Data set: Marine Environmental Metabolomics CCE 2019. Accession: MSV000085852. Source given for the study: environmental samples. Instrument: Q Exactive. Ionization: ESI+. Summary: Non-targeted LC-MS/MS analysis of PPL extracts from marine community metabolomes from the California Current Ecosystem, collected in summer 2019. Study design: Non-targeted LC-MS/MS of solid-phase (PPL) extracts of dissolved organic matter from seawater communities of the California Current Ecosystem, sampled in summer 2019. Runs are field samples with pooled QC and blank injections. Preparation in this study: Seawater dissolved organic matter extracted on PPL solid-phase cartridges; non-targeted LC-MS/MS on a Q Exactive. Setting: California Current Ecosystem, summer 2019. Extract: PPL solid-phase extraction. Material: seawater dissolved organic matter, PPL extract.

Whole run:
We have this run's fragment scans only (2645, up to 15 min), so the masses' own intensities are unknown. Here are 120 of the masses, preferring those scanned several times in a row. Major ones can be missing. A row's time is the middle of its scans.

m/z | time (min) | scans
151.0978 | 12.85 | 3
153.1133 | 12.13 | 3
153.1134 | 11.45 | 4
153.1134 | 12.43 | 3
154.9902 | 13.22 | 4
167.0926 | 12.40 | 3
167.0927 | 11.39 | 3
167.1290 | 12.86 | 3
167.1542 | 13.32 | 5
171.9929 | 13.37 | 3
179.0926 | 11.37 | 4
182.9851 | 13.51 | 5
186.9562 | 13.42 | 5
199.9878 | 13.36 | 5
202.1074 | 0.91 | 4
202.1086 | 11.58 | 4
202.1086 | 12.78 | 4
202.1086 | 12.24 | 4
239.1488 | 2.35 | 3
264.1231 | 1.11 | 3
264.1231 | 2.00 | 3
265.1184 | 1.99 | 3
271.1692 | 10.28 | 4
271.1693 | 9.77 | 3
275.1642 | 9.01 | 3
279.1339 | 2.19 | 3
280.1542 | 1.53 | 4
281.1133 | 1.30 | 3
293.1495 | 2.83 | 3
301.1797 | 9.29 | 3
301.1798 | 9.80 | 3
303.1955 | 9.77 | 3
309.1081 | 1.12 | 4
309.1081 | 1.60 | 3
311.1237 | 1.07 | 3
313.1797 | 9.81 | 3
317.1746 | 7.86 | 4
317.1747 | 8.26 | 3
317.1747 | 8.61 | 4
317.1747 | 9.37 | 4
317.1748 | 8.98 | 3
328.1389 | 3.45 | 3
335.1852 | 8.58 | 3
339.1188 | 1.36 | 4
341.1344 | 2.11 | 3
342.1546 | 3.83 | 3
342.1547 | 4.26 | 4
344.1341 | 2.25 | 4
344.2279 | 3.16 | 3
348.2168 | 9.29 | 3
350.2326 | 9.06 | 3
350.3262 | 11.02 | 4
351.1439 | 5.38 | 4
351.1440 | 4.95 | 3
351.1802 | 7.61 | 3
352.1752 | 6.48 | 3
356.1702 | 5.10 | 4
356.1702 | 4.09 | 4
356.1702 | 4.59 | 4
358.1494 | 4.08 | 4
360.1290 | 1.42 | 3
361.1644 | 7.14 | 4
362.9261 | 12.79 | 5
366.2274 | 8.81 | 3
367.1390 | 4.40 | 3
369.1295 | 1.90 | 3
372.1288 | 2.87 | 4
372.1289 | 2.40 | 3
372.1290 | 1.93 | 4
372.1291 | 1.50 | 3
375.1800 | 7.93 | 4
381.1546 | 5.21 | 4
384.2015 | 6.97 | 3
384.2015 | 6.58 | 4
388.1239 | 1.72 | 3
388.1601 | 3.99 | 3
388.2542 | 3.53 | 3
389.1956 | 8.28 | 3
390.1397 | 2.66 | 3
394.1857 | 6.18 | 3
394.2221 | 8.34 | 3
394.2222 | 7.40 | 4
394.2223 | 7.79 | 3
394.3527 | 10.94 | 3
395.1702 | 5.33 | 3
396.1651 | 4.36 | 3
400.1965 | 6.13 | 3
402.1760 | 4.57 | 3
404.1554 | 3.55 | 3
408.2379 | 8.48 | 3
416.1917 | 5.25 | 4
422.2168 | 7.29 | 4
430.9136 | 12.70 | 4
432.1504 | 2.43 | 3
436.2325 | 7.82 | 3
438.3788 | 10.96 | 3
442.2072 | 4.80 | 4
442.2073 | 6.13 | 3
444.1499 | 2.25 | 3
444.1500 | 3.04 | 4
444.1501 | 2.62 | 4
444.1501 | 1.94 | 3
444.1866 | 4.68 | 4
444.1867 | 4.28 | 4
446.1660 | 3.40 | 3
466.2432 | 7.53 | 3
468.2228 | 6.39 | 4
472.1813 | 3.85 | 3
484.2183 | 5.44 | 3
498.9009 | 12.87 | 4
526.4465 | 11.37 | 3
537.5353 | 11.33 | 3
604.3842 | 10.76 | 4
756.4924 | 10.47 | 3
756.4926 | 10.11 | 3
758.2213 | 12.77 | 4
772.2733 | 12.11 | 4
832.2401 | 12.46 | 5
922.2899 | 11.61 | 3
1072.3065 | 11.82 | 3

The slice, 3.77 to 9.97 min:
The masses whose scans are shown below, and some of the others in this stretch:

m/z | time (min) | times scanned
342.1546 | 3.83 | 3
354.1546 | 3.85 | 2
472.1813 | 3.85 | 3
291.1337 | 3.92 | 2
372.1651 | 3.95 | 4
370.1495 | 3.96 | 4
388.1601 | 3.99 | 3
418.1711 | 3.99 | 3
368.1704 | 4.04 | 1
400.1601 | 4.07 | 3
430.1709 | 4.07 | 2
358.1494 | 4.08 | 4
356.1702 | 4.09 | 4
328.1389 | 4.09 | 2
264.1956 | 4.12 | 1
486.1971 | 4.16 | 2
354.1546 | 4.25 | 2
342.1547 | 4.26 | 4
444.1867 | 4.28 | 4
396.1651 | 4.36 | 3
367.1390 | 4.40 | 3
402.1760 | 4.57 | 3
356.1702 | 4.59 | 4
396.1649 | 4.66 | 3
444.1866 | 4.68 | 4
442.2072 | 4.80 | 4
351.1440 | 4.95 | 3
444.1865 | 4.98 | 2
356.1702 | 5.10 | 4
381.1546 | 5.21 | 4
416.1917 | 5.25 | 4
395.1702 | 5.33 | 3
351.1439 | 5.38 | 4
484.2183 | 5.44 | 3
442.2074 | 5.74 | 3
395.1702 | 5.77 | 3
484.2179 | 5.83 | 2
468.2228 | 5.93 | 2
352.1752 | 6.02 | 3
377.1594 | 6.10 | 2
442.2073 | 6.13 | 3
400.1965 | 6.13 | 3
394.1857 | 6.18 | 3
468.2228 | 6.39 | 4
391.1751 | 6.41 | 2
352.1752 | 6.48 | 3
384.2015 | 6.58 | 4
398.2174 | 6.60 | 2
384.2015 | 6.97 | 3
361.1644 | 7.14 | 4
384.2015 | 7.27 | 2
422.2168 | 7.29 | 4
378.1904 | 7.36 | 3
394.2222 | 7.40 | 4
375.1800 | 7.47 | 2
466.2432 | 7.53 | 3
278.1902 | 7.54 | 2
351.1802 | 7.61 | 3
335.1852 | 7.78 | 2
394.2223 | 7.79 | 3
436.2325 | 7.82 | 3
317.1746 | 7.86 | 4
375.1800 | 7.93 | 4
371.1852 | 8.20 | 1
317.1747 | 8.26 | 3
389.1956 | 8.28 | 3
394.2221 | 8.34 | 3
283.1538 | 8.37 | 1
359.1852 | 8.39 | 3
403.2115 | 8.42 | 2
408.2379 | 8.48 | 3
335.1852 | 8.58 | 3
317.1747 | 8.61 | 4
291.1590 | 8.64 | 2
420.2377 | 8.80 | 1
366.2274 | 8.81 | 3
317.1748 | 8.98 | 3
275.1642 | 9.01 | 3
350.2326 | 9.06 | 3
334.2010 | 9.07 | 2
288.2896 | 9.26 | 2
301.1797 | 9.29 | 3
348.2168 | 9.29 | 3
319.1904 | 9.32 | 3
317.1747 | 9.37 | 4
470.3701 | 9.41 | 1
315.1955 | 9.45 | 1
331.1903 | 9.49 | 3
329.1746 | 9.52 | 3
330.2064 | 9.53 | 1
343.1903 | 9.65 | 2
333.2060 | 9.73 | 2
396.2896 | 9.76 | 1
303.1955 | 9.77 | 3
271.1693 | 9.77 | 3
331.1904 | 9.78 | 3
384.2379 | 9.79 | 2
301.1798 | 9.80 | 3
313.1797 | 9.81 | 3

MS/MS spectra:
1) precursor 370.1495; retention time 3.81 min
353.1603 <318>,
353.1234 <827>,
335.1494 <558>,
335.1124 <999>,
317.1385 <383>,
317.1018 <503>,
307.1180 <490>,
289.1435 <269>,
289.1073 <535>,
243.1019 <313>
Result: Ion formula C17H24NO8+; adduct and structure open.
Peak formulas, by exact mass: 353.1234 C17H21O8+ (NH3 lost); 335.1124 C17H19O7+ (H2O + NH3 lost); 317.1018 C17H17O6+ (2 H2O + NH3 lost); 307.1180 C16H19O6+ (CH5NO2 lost); 289.1073 C16H17O5+; 243.1019 C15H15O3+

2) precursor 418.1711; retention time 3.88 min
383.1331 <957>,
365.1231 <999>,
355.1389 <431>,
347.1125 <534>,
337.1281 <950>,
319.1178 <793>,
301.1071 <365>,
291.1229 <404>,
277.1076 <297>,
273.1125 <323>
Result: Likely formula C18H24O10 ([M+NH4]+, ion C18H28NO10+).
Peak formulas, by exact mass: 365.1231 C18H21O8+ (2 H2O + NH3 lost); 355.1389 C17H23O8+ (CH5NO2 lost); 347.1125 C18H19O7+; 337.1281 C17H21O7+; 319.1178 C17H19O6+; 301.1071 C17H17O5+; 291.1229 C16H19O5+; 277.1076 C15H17O5+; 273.1125 C16H17O4+

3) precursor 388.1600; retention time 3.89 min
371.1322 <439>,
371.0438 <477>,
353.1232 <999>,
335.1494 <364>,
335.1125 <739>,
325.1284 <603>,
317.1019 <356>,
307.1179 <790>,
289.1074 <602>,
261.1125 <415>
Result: Likely formula C17H22O9 ([M+NH4]+, ion C17H26NO9+). Class: Prenol lipids.
Peak formulas, by exact mass: 353.1232 C17H21O8+ (H2O + NH3 lost); 335.1125 C17H19O7+ (2 H2O + NH3 lost); 325.1284 C16H21O7+ (CH5NO2 lost); 317.1019 C17H17O6+; 307.1179 C16H19O6+; 289.1074 C16H17O5+; 261.1125 C15H17O4+

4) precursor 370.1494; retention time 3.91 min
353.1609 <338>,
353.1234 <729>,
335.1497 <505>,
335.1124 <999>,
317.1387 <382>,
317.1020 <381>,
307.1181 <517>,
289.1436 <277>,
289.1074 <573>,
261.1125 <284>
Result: Ion formula C17H24NO8+; adduct and structure open.
Peak formulas, by exact mass: 353.1234 C17H21O8+ (NH3 lost); 335.1124 C17H19O7+ (H2O + NH3 lost); 317.1020 C17H17O6+ (2 H2O + NH3 lost); 307.1181 C16H19O6+ (CH5NO2 lost); 289.1074 C16H17O5+; 261.1125 C15H17O4+

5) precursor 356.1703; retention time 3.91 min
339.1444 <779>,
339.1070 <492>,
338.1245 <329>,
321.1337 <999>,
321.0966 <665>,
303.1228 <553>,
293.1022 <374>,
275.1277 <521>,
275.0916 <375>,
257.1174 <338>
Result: Likely formula C17H22O7 ([M+NH4]+, ion C17H26NO7+).
Peak formulas, by exact mass: 339.1444 C17H23O7+ (NH3 lost); 321.1337 C17H21O6+ (H2O + NH3 lost); 303.1228 C17H19O5+ (2 H2O + NH3 lost); 293.1022 C15H17O6+; 275.1277 C16H19O4+; 275.0916 C15H15O5+; 257.1174 C16H17O3+

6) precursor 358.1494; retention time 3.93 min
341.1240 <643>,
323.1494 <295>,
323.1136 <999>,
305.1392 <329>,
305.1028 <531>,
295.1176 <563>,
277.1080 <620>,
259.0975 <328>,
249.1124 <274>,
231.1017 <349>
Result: Likely formula C16H20O8 ([M+NH4]+, ion C16H24NO8+).
Peak formulas, by exact mass: 341.1240 C16H21O8+ (NH3 lost); 323.1136 C16H19O7+ (H2O + NH3 lost); 305.1028 C16H17O6+ (2 H2O + NH3 lost); 295.1176 C15H19O6+ (CH5NO2 lost); 277.1080 C15H17O5+; 259.0975 C15H15O4+; 249.1124 C14H17O4+; 231.1017 C14H15O3+

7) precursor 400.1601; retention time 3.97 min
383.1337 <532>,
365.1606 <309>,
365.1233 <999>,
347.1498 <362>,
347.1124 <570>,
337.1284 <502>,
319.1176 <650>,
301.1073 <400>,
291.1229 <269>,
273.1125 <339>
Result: Likely formula C18H22O9 ([M+NH4]+, ion C18H26NO9+).
Peak formulas, by exact mass: 383.1337 C18H23O9+ (NH3 lost); 365.1233 C18H21O8+ (H2O + NH3 lost); 347.1124 C18H19O7+ (2 H2O + NH3 lost); 337.1284 C17H21O7+ (CH5NO2 lost); 319.1176 C17H19O6+; 301.1073 C17H17O5+; 291.1229 C16H19O5+; 273.1125 C16H17O4+

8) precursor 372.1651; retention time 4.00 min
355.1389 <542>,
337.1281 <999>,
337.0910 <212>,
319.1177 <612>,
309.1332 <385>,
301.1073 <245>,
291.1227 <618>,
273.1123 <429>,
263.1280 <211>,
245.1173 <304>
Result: Likely formula C17H22O8 ([M+NH4]+, ion C17H26NO8+).
Peak formulas, by exact mass: 355.1389 C17H23O8+ (NH3 lost); 337.1281 C17H21O7+ (H2O + NH3 lost); 319.1177 C17H19O6+ (2 H2O + NH3 lost); 309.1332 C16H21O6+ (CH5NO2 lost); 301.1073 C17H17O5+; 291.1227 C16H19O5+; 273.1123 C16H17O4+; 263.1280 C15H19O4+; 245.1173 C15H17O3+

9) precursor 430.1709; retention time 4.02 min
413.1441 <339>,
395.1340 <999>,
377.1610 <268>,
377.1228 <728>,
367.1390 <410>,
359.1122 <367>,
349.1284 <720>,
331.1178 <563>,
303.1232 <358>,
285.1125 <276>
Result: Likely formula C19H24O10 ([M+NH4]+, ion C19H28NO10+).
Peak formulas, by exact mass: 413.1441 C19H25O10+ (NH3 lost); 395.1340 C19H23O9+ (H2O + NH3 lost); 367.1390 C18H23O8+ (CH5NO2 lost); 349.1284 C18H21O7+; 331.1178 C18H19O6+; 303.1232 C17H19O5+; 285.1125 C17H17O4+

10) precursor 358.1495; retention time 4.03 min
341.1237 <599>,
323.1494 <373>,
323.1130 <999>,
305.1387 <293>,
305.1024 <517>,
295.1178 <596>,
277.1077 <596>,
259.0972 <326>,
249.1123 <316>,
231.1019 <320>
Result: Likely formula C16H20O8 ([M+NH4]+, ion C16H24NO8+).
Peak formulas, by exact mass: 341.1237 C16H21O8+ (NH3 lost); 323.1130 C16H19O7+ (H2O + NH3 lost); 305.1024 C16H17O6+ (2 H2O + NH3 lost); 295.1178 C15H19O6+ (CH5NO2 lost); 277.1077 C15H17O5+; 259.0972 C15H15O4+; 249.1123 C14H17O4+; 231.1019 C14H15O3+

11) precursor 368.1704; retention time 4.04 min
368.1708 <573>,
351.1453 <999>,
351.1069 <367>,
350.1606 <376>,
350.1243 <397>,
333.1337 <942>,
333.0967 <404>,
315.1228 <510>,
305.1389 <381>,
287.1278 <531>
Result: Ion formula C18H26NO7+; adduct and structure open.
Peak formulas, by exact mass: 368.1708 C18H26NO7+ precursor; 351.1453 C18H23O7+ (NH3 lost); 350.1606 C18H24NO6+ (H2O lost); 333.1337 C18H21O6+ (H2O + NH3 lost); 315.1228 C18H19O5+ (2 H2O + NH3 lost); 305.1389 C17H21O5+ (CH5NO2 lost); 287.1278 C17H19O4+

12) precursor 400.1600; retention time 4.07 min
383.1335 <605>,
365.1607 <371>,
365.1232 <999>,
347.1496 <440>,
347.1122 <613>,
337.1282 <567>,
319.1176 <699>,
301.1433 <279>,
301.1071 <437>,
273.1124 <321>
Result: Likely formula C18H22O9 ([M+NH4]+, ion C18H26NO9+).
Peak formulas, by exact mass: 365.1232 C18H21O8+ (H2O + NH3 lost); 337.1282 C17H21O7+ (CH5NO2 lost); 319.1176 C17H19O6+; 301.1071 C17H17O5+; 273.1124 C16H17O4+

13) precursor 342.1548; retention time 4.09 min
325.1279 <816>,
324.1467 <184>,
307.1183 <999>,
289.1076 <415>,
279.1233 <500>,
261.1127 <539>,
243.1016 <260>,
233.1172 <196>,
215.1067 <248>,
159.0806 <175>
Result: Likely formula C16H20O7 ([M+NH4]+, ion C16H24NO7+).
Peak formulas, by exact mass: 307.1183 C16H19O6+ (H2O + NH3 lost); 289.1076 C16H17O5+ (2 H2O + NH3 lost); 279.1233 C15H19O5+ (CH5NO2 lost); 261.1127 C15H17O4+; 243.1016 C15H15O3+; 233.1172 C14H17O3+; 215.1067 C14H15O2+; 159.0806 C11H11O+

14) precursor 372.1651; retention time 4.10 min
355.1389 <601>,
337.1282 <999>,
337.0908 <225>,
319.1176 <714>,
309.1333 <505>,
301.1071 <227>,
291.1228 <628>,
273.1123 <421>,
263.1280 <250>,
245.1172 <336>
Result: Likely formula C17H22O8 ([M+NH4]+, ion C17H26NO8+).
Peak formulas, by exact mass: 355.1389 C17H23O8+ (NH3 lost); 337.1282 C17H21O7+ (H2O + NH3 lost); 319.1176 C17H19O6+ (2 H2O + NH3 lost); 309.1333 C16H21O6+ (CH5NO2 lost); 301.1071 C17H17O5+; 291.1228 C16H19O5+; 273.1123 C16H17O4+; 263.1280 C15H19O4+; 245.1172 C15H17O3+

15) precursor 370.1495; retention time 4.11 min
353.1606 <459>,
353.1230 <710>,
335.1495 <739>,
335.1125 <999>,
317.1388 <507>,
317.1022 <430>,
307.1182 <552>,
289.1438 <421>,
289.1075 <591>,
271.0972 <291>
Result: Ion formula C17H24NO8+; adduct and structure open.
Peak formulas, by exact mass: 353.1230 C17H21O8+ (NH3 lost); 335.1125 C17H19O7+ (H2O + NH3 lost); 317.1022 C17H17O6+ (2 H2O + NH3 lost); 307.1182 C16H19O6+ (CH5NO2 lost); 289.1075 C16H17O5+; 271.0972 C16H15O4+

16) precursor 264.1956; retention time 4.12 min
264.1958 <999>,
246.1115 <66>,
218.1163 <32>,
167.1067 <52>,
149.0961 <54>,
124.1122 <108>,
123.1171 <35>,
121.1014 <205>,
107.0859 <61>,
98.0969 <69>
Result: Ion formula C16H26NO2+; adduct and structure open.
Peak formulas, by exact mass: 264.1958 C16H26NO2+ precursor; 167.1067 C10H15O2+ (C6H11N lost); 149.0961 C10H13O+; 124.1122 C8H14N+; 123.1171 C9H15+; 121.1014 C9H13+; 107.0859 C8H11+; 98.0969 C6H12N+

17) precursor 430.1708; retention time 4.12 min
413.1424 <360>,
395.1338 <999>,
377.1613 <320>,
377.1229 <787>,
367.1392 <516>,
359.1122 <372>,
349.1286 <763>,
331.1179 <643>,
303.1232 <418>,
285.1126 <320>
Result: Likely formula C19H24O10 ([M+NH4]+, ion C19H28NO10+).
Peak formulas, by exact mass: 395.1338 C19H23O9+ (H2O + NH3 lost); 367.1392 C18H23O8+ (CH5NO2 lost); 349.1286 C18H21O7+; 331.1179 C18H19O6+; 303.1232 C17H19O5+; 285.1126 C17H17O4+

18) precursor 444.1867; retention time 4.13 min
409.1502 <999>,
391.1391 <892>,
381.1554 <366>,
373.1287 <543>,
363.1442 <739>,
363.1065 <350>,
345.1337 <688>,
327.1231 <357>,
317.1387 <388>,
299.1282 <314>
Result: Likely formula C20H26O10 ([M+NH4]+, ion C20H30NO10+).
Peak formulas, by exact mass: 409.1502 C20H25O9+ (H2O + NH3 lost); 391.1391 C20H23O8+ (2 H2O + NH3 lost); 381.1554 C19H25O8+ (CH5NO2 lost); 373.1287 C20H21O7+; 363.1442 C19H23O7+; 345.1337 C19H21O6+; 327.1231 C19H19O5+; 317.1387 C18H21O5+; 299.1282 C18H19O4+

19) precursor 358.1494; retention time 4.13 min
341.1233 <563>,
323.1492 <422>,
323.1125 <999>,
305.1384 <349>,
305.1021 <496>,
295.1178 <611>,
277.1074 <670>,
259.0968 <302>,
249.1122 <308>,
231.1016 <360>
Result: Likely formula C16H20O8 ([M+NH4]+, ion C16H24NO8+).
Peak formulas, by exact mass: 341.1233 C16H21O8+ (NH3 lost); 323.1125 C16H19O7+ (H2O + NH3 lost); 305.1021 C16H17O6+ (2 H2O + NH3 lost); 295.1178 C15H19O6+ (CH5NO2 lost); 277.1074 C15H17O5+; 259.0968 C15H15O4+; 249.1122 C14H17O4+; 231.1016 C14H15O3+

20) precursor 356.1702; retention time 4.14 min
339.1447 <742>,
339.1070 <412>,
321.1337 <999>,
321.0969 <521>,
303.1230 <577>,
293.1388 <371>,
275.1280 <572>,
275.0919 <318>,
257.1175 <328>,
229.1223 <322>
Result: Ion formula C17H26NO7+; adduct and structure open.
Peak formulas, by exact mass: 339.1447 C17H23O7+ (NH3 lost); 321.1337 C17H21O6+ (H2O + NH3 lost); 303.1230 C17H19O5+ (2 H2O + NH3 lost); 293.1388 C16H21O5+ (CH5NO2 lost); 275.1280 C16H19O4+; 275.0919 C15H15O5+; 257.1175 C16H17O3+; 229.1223 C15H17O2+

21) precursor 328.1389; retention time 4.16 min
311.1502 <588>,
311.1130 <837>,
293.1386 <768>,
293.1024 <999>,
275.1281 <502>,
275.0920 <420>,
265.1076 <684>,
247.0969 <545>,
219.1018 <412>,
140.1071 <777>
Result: Ion formula C15H22NO7+; adduct and structure open.
Peak formulas, by exact mass: 311.1130 C15H19O7+ (NH3 lost); 293.1024 C15H17O6+ (H2O + NH3 lost); 275.0920 C15H15O5+ (2 H2O + NH3 lost); 265.1076 C14H17O5+ (CH5NO2 lost); 247.0969 C14H15O4+; 219.1018 C13H15O3+

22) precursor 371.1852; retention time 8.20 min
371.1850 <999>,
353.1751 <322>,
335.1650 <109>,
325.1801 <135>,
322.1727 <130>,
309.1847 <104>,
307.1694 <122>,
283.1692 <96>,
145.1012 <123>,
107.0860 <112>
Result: Ion formula C22H27O5+; adduct and structure open.
Peak formulas, by exact mass: 371.1850 C22H27O5+ precursor; 353.1751 C22H25O4+ (H2O lost); 335.1650 C22H23O3+ (2 H2O lost); 325.1801 C21H25O3+ (CH2O2 lost); 307.1694 C21H23O2+ (CH2O2 + H2O lost); 283.1692 C19H23O2+ (C3H4O3 lost); 107.0860 C8H11+

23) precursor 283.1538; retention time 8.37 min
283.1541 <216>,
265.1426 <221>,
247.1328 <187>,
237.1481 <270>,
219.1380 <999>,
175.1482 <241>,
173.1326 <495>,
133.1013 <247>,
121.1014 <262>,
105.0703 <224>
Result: Level 3: related to the [M+H]+ ion of 8-hydroxy-4-(propan-2-ylidene)-10-oxatricyclo[7.2.1.01,5]dodecane-8-carboxylic acid, CC(C)=C1CCC23COC(C2)C(O)(C(=O)O)CCC13, with +O (+15.9949 Da). Likely C15H22O5, observed as [M+H]+. The link is tentative.
Peak formulas, by exact mass: 283.1541 C15H23O5+ precursor; 247.1328 C15H19O3+ (2 H2O lost); 219.1380 C14H19O2+ (CH2O2 + H2O lost); 175.1482 C13H19+; 173.1326 C13H17+; 133.1013 C10H13+; 121.1014 C9H13+; 105.0703 C8H9+

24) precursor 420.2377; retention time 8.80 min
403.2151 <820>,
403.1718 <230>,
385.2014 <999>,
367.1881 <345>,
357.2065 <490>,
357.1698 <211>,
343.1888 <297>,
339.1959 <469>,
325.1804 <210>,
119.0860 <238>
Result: Likely formula C23H30O6 ([M+NH4]+, ion C23H34NO6+).
Peak formulas, by exact mass: 385.2014 C23H29O5+ (H2O + NH3 lost); 357.2065 C22H29O4+ (CH5NO2 lost); 357.1698 C21H25O5+; 339.1959 C22H27O3+; 325.1804 C21H25O3+; 119.0860 C9H11+

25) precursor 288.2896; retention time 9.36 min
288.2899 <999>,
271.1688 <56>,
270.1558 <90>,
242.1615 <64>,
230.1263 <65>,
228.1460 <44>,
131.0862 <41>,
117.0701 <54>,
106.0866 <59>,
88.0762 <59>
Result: Ion formula probably C17H38NO2+.

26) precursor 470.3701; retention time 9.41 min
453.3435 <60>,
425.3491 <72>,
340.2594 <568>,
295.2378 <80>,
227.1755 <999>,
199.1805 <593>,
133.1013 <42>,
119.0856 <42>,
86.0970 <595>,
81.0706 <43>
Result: Ion formula C24H48N5O4+; adduct and structure open.
Peak formulas, by exact mass: 453.3435 C24H45N4O4+ (NH3 lost); 425.3491 C23H45N4O3+ (CH3NO lost); 340.2594 C18H34N3O3+; 227.1755 C12H23N2O2+; 199.1805 C11H23N2O+; 133.1013 C10H13+; 119.0856 C9H11+; 86.0970 C5H12N+; 81.0706 C6H9+

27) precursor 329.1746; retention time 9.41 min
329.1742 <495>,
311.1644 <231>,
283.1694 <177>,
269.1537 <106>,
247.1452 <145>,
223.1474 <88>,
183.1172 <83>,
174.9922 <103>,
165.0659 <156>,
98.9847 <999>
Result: Ion formula C20H25O4+; adduct and structure open. Some main peaks are unassigned, so the spectrum may be mixed.

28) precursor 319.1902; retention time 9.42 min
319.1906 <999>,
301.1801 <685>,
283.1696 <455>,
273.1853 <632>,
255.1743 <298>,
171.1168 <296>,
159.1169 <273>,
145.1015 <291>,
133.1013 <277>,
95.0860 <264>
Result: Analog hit: 3,8,12,16-tetramethyl-7,18-dioxatricyclo[13.3.0.06,8]octadeca-2,11,15-trien-17-one | CC1=CCCC2(C)OC2CCC(C)=CC2OC(=O)C(C)=C2CC1 | [M+H]+ | delta +1.9793 | +O -CH2. So [M+H]+ of C19H26O4. The scaffold is a hypothesis.
Peak formulas, by exact mass: 319.1906 C19H27O4+ precursor; 301.1801 C19H25O3+ (H2O lost); 283.1696 C19H23O2+ (2 H2O lost); 273.1853 C18H25O2+ (CH2O2 lost); 255.1743 C18H23O+ (CH2O2 + H2O lost); 171.1168 C13H15+; 133.1013 C10H13+; 95.0860 C7H11+

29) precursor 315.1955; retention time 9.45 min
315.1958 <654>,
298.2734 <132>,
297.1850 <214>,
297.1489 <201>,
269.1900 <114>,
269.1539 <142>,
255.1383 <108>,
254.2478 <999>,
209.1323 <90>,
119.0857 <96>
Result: Ion formula C20H27O3+; adduct and structure open.

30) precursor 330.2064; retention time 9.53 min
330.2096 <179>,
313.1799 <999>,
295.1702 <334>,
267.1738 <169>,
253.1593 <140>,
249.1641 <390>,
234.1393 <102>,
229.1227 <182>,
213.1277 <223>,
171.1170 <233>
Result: Likely formula C20H24O3 ([M+NH4]+, ion C20H28NO3+).
Peak formulas, by exact mass: 330.2096 C20H28NO3+ precursor; 313.1799 C20H25O3+ (NH3 lost); 295.1702 C20H23O2+ (H2O + NH3 lost); 253.1593 C18H21O+ (C2H7NO2 lost); 249.1641 C19H21+; 229.1227 C15H17O2+; 213.1277 C15H17O+; 171.1170 C13H15+

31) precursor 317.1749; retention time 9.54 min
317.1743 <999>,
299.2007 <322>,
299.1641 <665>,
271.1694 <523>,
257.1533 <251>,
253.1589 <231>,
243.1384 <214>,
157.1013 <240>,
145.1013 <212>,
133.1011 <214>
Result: Likely formula C19H24O4 ([M+H]+, ion C19H25O4+).
Peak formulas, by exact mass: 317.1743 C19H25O4+ precursor; 299.1641 C19H23O3+ (H2O lost); 271.1694 C18H23O2+ (CH2O2 lost); 253.1589 C18H21O+ (CH2O2 + H2O lost); 243.1384 C16H19O2+ (C3H6O2 lost); 133.1011 C10H13+

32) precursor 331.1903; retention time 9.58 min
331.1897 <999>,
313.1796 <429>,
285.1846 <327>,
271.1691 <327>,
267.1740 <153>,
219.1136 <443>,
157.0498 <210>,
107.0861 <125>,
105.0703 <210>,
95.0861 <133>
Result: Ion formula C20H27O4+; adduct and structure open.
Peak formulas, by exact mass: 331.1897 C20H27O4+ precursor; 271.1691 C18H23O2+ (C2H4O2 lost); 157.0498 C7H9O4+; 107.0861 C8H11+; 105.0703 C8H9+; 95.0861 C7H11+

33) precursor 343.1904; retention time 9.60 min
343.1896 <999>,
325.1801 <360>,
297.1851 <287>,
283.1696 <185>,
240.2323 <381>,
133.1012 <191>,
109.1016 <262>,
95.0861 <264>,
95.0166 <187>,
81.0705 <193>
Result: Ion formula C21H27O4+; adduct and structure open.
Peak formulas, by exact mass: 343.1896 C21H27O4+ precursor; 325.1801 C21H25O3+ (H2O lost); 297.1851 C20H25O2+ (CH2O2 lost); 283.1696 C19H23O2+ (C2H4O2 lost); 133.1012 C10H13+; 109.1016 C8H13+; 95.0861 C7H11+; 81.0705 C6H9+

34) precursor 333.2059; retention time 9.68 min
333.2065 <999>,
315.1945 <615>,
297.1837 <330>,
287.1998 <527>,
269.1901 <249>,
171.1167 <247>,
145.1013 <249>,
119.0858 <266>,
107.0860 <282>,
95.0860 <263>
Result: Likely formula C20H28O4 ([M+H]+, ion C20H29O4+).
Peak formulas, by exact mass: 333.2065 C20H29O4+ precursor; 269.1901 C19H25O+ (CH2O2 + H2O lost); 171.1167 C13H15+; 119.0858 C9H11+; 107.0860 C8H11+; 95.0860 C7H11+

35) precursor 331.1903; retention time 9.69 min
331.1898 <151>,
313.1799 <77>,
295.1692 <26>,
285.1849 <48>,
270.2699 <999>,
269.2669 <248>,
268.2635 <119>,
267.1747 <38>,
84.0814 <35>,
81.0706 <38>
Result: Ion formula C20H27O4+; adduct and structure open. Some main peaks are unassigned, so the spectrum may be mixed.

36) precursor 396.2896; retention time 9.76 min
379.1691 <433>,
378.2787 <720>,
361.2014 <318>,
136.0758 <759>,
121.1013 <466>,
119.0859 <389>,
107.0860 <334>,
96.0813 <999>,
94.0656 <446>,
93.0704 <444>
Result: Ion formula C26H38NO2+; adduct and structure open.
Peak formulas, by exact mass: 136.0758 C8H10NO+; 121.1013 C9H13+; 119.0859 C9H11+; 107.0860 C8H11+; 96.0813 C6H10N+; 94.0656 C6H8N+; 93.0704 C7H9+

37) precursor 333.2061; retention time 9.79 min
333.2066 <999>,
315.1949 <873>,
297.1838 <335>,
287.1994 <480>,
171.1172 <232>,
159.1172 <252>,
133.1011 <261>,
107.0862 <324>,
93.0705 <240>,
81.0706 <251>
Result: Likely formula C20H28O4 ([M+H]+, ion C20H29O4+).
Peak formulas, by exact mass: 333.2066 C20H29O4+ precursor; 171.1172 C13H15+; 133.1011 C10H13+; 107.0862 C8H11+; 93.0705 C7H9+; 81.0706 C6H9+

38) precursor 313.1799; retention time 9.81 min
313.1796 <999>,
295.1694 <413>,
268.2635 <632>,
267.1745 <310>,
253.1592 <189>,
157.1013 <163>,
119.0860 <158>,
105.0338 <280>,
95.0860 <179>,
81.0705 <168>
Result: Ion formula C20H25O3+; adduct and structure open.
Peak formulas, by exact mass: 313.1796 C20H25O3+ precursor; 295.1694 C20H23O2+ (H2O lost); 267.1745 C19H23O+ (CH2O2 lost); 253.1592 C18H21O+ (C2H4O2 lost); 119.0860 C9H11+; 105.0338 C7H5O+; 95.0860 C7H11+; 81.0705 C6H9+

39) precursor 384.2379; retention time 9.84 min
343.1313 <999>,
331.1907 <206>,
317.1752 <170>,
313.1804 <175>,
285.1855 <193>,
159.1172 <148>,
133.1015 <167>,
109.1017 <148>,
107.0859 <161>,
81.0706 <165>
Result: Likely formula C20H30O6 ([M+NH4]+, ion C20H34NO6+).
Peak formulas, by exact mass: 331.1907 C20H27O4+ (2 H2O + NH3 lost); 317.1752 C19H25O4+; 313.1804 C20H25O3+; 285.1855 C19H25O2+; 133.1015 C10H13+; 109.1017 C8H13+; 107.0859 C8H11+; 81.0706 C6H9+

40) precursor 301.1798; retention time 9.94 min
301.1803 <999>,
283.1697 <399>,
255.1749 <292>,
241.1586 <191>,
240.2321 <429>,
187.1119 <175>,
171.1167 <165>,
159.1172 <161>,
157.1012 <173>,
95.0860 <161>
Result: Ion formula C19H25O3+; adduct and structure open.
Peak formulas, by exact mass: 301.1803 C19H25O3+ precursor; 283.1697 C19H23O2+ (H2O lost); 255.1749 C18H23O+ (CH2O2 lost); 241.1586 C17H21O+ (C2H4O2 lost); 187.1119 C13H15O+; 171.1167 C13H15+; 95.0860 C7H11+

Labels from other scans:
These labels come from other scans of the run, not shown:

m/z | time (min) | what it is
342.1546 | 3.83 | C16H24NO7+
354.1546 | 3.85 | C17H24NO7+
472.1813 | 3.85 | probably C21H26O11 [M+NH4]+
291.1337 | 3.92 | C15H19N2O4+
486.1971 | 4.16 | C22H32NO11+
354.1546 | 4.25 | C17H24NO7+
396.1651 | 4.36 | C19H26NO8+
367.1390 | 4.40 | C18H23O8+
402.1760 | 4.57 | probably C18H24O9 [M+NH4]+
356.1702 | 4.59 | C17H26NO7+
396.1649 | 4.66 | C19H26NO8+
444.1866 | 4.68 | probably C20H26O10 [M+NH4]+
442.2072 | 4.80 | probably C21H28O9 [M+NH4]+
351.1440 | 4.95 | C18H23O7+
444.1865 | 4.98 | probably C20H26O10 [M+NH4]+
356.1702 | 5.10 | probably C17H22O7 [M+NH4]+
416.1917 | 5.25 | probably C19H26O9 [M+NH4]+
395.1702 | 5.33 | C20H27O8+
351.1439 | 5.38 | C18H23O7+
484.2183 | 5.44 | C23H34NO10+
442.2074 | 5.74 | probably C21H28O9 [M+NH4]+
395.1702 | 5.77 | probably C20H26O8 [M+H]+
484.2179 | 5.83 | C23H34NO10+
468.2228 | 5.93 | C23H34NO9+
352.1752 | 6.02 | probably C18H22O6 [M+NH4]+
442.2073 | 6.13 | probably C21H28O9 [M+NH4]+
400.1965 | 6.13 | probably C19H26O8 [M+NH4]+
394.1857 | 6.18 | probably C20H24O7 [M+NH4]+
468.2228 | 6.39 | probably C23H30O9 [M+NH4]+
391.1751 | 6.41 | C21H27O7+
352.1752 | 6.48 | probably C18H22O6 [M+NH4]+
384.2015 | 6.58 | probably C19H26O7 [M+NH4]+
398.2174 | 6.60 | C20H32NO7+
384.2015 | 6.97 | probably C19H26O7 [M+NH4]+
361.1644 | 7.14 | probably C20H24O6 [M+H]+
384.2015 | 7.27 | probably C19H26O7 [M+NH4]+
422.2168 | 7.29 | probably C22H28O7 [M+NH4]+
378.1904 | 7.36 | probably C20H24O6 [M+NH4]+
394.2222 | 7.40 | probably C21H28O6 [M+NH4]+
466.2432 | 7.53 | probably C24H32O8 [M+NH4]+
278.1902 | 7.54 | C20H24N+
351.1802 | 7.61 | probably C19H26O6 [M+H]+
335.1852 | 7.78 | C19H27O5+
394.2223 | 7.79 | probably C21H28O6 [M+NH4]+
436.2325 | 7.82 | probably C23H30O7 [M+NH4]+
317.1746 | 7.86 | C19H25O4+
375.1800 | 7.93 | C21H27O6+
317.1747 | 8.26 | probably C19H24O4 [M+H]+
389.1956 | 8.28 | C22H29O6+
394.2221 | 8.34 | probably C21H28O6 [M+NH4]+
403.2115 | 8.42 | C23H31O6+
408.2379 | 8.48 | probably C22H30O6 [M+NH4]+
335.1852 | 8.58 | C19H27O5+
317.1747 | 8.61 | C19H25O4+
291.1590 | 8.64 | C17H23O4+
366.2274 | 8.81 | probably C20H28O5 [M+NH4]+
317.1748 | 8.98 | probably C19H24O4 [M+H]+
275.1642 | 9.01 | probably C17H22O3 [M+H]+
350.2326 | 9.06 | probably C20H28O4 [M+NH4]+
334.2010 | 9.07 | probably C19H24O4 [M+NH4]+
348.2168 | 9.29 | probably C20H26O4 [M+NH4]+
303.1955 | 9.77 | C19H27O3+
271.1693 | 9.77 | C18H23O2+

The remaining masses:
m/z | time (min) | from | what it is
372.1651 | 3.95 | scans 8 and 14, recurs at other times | probably C17H22O8 [M+NH4]+ (perhaps background, or a peak's tail)
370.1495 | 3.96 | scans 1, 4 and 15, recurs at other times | C17H24NO8+ (perhaps background, or a peak's tail)
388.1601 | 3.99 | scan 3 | probably C17H22O9 [M+NH4]+
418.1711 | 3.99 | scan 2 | probably C18H24O10 [M+NH4]+
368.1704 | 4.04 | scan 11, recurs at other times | C18H26NO7+ (perhaps background, or a peak's tail)
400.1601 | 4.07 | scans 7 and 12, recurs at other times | probably C18H22O9 [M+NH4]+ (perhaps background, or a peak's tail)
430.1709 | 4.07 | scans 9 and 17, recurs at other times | probably C19H24O10 [M+NH4]+ (perhaps background, or a peak's tail)
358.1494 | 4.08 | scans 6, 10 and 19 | probably C16H20O8 [M+NH4]+
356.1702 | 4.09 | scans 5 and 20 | probably C17H22O7 [M+NH4]+
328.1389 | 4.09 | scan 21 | C15H22NO7+
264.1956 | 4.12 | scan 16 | C16H26NO2+
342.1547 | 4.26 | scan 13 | probably C16H20O7 [M+NH4]+
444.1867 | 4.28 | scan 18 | probably C20H26O10 [M+NH4]+
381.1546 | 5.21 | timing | probably [M+H-H2O]+ of the molecule that gives 416.1917 (C19H26O9)
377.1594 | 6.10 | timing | probably [M+H]+ of the molecule that gives 394.1857 (C20H24O7)
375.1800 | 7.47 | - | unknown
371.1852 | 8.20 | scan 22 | C22H27O5+
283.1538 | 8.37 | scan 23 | probably C15H22O5 [M+H]+
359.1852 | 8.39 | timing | probably [M+H-H2O]+ of the molecule that gives 394.2221 (C21H28O6)
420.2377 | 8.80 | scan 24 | probably C23H30O6 [M+NH4]+
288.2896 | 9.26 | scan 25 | tentatively C17H38NO2+
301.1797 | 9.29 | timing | probably [M+H-H2O]+ of the molecule that gives 319.1904 (C19H26O4)
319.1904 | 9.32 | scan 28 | probably C19H26O4 [M+H]+
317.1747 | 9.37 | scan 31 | probably C19H24O4 [M+H]+
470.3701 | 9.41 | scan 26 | C24H48N5O4+
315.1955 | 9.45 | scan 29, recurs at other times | probably C20H27O3+ (perhaps background, or a peak's tail)
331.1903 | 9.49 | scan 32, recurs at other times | C20H27O4+ (perhaps background, or a peak's tail)
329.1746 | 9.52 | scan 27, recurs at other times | probably C20H25O4+ (the spectrum may be mixed) (perhaps background, or a peak's tail)
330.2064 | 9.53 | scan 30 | probably C20H24O3 [M+NH4]+
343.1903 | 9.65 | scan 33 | C21H27O4+
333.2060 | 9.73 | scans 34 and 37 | probably C20H28O4 [M+H]+
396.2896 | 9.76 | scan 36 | C26H38NO2+
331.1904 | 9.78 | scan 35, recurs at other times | probably C20H27O4+ (the spectrum may be mixed) (perhaps background, or a peak's tail)
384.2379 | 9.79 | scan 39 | probably C20H30O6 [M+NH4]+
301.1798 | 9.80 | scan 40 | C19H25O3+
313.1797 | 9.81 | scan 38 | C20H25O3+

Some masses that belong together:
- At 5.25 min, 2 masses probably come from one molecule, C19H26O9: 416.1917 [M+NH4]+ and 381.1546 [M+H-H2O]+.
- At 6.18 min, 2 masses probably come from one molecule, C20H24O7: 394.1857 [M+NH4]+ and 377.1594 [M+H]+.
- At 8.34 min, 2 masses probably come from one molecule, C21H28O6: 394.2221 [M+NH4]+ and 359.1852 [M+H-H2O]+.
- At 9.32 min, 2 masses probably come from one molecule, C19H26O4: 319.1904 [M+H]+ and 301.1797 [M+H-H2O]+.